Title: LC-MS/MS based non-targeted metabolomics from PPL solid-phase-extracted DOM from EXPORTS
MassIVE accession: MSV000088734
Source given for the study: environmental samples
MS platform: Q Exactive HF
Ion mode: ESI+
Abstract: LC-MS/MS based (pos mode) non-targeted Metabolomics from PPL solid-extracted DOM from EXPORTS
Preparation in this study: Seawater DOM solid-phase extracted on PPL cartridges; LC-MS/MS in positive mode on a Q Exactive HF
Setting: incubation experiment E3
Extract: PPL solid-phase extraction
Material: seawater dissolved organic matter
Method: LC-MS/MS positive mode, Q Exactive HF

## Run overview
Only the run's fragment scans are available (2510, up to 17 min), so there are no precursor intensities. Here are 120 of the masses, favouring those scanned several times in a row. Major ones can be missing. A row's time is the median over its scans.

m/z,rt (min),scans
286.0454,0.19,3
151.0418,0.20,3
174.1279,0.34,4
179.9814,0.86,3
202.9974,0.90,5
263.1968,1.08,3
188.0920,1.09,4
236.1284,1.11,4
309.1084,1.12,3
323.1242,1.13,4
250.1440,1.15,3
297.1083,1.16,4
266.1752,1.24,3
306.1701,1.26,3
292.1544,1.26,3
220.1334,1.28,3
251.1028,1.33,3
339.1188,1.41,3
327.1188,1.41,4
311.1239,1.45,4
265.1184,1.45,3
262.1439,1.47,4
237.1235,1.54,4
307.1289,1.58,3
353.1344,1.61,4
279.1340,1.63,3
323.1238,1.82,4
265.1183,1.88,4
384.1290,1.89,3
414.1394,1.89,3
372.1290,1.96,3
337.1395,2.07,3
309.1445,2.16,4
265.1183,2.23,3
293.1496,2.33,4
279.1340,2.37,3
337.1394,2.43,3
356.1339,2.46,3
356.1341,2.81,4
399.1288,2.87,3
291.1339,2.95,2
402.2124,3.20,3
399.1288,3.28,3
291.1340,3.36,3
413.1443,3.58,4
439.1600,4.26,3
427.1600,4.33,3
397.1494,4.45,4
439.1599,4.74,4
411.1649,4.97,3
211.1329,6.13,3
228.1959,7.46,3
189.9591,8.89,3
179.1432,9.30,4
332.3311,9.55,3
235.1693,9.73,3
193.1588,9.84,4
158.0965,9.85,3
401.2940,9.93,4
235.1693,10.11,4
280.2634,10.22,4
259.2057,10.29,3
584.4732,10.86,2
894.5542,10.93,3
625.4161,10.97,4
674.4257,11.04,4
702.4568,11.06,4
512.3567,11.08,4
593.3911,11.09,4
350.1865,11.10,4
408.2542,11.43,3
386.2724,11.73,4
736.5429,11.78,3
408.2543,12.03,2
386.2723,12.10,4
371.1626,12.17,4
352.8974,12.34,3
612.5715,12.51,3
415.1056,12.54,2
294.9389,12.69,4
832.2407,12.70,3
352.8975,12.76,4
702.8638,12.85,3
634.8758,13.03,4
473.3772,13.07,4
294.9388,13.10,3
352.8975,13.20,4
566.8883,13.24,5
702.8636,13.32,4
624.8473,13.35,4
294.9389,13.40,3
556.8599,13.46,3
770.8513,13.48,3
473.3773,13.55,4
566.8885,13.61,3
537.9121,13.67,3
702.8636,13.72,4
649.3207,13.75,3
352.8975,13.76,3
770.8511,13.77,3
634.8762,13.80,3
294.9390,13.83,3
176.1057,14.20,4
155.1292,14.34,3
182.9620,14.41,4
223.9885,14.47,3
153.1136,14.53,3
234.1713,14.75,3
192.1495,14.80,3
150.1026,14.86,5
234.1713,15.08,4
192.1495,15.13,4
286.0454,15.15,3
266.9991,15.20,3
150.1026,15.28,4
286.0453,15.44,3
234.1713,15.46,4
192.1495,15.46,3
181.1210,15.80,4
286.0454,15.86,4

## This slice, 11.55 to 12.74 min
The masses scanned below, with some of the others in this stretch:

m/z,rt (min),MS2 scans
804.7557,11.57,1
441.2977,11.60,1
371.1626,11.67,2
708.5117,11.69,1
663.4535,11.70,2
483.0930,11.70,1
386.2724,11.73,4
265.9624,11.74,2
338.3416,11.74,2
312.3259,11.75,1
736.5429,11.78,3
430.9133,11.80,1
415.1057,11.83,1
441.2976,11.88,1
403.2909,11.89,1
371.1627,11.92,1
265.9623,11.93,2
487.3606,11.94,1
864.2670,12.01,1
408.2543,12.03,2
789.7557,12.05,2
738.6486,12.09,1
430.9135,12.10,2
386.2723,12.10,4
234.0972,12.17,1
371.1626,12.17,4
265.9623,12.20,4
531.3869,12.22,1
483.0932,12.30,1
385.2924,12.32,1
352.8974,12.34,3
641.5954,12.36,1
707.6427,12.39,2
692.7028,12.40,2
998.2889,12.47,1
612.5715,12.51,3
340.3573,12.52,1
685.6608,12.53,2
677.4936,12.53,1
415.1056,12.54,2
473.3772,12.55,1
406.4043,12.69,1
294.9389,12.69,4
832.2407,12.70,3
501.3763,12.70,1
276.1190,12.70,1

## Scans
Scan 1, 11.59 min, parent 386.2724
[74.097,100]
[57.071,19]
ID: Ion formula probably C21H40NO3S+. Confidence 0.51.
Annotated peaks: 57.071: C4H9+

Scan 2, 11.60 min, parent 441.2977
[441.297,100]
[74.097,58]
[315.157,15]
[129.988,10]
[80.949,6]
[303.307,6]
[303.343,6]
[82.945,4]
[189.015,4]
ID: Ion formula C26H42NaO4+; adduct and structure open.

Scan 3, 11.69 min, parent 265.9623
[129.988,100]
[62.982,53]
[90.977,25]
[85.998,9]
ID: Likely inorganic or metal-containing ion. Confidence 0.80.

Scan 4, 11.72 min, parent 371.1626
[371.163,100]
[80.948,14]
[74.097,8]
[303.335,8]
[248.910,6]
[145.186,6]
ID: Likely siloxane background ion. This scan alone may not settle the call. Confidence 0.93.

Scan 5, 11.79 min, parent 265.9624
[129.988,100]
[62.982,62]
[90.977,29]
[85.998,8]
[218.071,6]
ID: Likely inorganic or metal-containing ion. Confidence 0.80.

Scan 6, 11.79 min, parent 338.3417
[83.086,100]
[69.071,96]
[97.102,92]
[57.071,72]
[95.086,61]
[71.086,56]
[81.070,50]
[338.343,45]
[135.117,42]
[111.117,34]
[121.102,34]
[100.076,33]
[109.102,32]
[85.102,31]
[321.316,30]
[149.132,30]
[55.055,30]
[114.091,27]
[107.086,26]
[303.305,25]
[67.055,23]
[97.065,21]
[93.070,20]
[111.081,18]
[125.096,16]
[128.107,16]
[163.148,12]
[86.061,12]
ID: C22H44NO+; most likely C22H43NO as [M+H]+. No structure assigned. Confidence 0.93. Likely class: Fatty Acyls.
Annotated peaks: 338.343: C22H44NO+ (precursor); 321.316: C22H41O+ (NH3 lost); 303.305: C22H39+ (H2O + NH3 lost); 163.148: C12H19+; 149.132: C11H17+; 135.117: C10H15+; 128.107: C7H14NO+; 125.096: C8H13O+; 121.102: C9H13+; 114.091: C6H12NO+; 111.117: C8H15+; 111.081: C7H11O+; 109.102: C8H13+; 107.086: C8H11+; 100.076: C5H10NO+; 97.102: C7H13+; 97.065: C6H9O+; 95.086: C7H11+; 93.070: C7H9+; 86.061: C4H8NO+; 85.102: C6H13+; 83.086: C6H11+; 81.070: C6H9+; 71.086: C5H11+; 69.071: C5H9+; 67.055: C5H7+; 57.071: C4H9+; 55.055: C4H7+

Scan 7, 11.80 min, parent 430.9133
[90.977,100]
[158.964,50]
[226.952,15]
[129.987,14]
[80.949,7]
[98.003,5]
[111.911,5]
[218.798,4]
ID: Likely salt cluster ion. Confidence 0.84.

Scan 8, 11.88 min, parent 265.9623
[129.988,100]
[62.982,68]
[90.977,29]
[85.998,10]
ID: Likely inorganic or metal-containing ion. Confidence 0.80.

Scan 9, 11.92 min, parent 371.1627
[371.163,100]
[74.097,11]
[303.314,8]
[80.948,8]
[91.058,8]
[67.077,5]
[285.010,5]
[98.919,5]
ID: Likely siloxane background ion. This scan alone may not settle the call. Confidence 0.93.

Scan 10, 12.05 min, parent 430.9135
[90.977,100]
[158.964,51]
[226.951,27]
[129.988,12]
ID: Likely salt cluster ion. Confidence 0.84.

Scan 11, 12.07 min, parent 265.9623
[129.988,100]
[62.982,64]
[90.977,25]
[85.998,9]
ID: Likely inorganic or metal-containing ion. Confidence 0.80.

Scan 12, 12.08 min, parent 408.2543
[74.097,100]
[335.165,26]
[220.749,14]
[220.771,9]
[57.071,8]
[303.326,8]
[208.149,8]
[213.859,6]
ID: Small ions: 74.097 C4H12N+. Formula candidates: C26H34NO3+ 0.21. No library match.

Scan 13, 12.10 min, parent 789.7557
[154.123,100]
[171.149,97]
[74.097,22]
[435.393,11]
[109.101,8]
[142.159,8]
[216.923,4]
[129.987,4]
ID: Small ions: 109.101 C8H13+, 74.097 C4H12N+. Formula: undetermined. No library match.

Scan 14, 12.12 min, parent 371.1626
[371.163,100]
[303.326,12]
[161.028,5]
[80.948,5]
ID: Likely siloxane background ion. This scan alone may not settle the call. Confidence 0.93.

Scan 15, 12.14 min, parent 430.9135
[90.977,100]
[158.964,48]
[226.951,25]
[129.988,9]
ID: Likely salt cluster ion. Confidence 0.84.

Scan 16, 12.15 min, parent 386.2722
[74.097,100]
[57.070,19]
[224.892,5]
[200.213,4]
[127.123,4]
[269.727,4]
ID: Formula candidates: C21H40NO3S+ 0.64. Top candidate: [M+H]+ of C21H39NO3S. Assuming C21H40NO3S+: assigned ions: 74.097 C4H12N+, 57.070 C4H9+. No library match.

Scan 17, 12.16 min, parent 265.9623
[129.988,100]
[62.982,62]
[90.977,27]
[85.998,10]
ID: Likely inorganic or metal-containing ion. Confidence 0.80.

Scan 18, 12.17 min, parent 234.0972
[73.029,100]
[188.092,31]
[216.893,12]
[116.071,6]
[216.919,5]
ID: Ion formula C9H16NO6+; adduct and structure open. Confidence 0.99.
Annotated peaks: 188.092: C8H14NO4+ (CH2O2 lost); 116.071: C5H10NO2+ (C4H6O4 lost); 73.029: C3H5O2+ (C6H11NO4 lost)
Candidates for C9H15NO6 [M+H]+, with the chance of each: 2-[bis(2-formyloxyethyl)amino]ethyl formate, O=COCCN(CCOC=O)CCOC=O 42%; 3-[bis(2-formyloxyethyl)amino]propanoic acid, O=COCCN(CCOC=O)CCC(=O)O 5%; 3-[bis(2-carboxyethyl)amino]propanoic acid, O=C(O)CCN(CCC(=O)O)CCC(=O)O 4%; none of these 49%

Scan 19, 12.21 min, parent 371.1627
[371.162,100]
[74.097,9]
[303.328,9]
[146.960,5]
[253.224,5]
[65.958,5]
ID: Likely siloxane background ion. This scan alone may not settle the call. Confidence 0.93.

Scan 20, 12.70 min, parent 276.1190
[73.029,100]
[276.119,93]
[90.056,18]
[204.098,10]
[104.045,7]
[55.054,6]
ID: Ion formula C10H18N3O6+; adduct and structure open. Confidence 0.96.
Annotated peaks: 276.119: C10H18N3O6+ (precursor); 204.098: C7H14N3O4+ (C3H4O2 lost); 90.056: C3H8NO2+ (C7H10N2O4 lost); 73.029: C3H5O2+; 55.054: C4H7+

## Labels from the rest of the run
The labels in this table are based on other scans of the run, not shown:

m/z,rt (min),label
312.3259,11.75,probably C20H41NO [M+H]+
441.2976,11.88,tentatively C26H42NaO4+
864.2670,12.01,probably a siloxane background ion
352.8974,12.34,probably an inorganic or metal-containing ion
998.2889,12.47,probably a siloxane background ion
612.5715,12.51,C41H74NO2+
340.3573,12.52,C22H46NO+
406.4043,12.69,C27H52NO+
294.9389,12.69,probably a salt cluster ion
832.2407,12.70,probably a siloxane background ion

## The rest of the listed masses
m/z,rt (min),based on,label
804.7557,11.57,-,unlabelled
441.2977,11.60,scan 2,probably C26H42NaO4+
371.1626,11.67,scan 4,probably a siloxane background ion
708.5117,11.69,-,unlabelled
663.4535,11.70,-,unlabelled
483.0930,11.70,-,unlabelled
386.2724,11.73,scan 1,tentatively C21H40NO3S+
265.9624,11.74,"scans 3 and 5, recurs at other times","probably an inorganic or metal-containing ion (perhaps background, or a peak's tail)"
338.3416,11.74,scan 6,probably C22H43NO [M+H]+
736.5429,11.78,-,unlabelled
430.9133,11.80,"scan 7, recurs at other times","probably a salt cluster ion (perhaps background, or a peak's tail)"
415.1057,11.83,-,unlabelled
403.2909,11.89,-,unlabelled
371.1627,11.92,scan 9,probably a siloxane background ion
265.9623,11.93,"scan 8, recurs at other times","probably an inorganic or metal-containing ion (perhaps background, or a peak's tail)"
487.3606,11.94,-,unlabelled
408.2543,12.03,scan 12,unlabelled
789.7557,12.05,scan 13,unlabelled
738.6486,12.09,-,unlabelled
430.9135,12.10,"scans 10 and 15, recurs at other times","probably a salt cluster ion (perhaps background, or a peak's tail)"
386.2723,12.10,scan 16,unlabelled
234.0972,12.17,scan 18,C9H16NO6+
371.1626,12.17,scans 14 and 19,probably a siloxane background ion
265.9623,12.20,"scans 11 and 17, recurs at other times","probably an inorganic or metal-containing ion (perhaps background, or a peak's tail)"
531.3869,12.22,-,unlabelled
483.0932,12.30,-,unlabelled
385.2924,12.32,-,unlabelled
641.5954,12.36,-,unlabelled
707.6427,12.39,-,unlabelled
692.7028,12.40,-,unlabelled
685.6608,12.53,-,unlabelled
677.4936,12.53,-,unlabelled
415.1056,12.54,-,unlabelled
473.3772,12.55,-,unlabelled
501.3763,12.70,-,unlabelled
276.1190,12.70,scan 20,C10H18N3O6+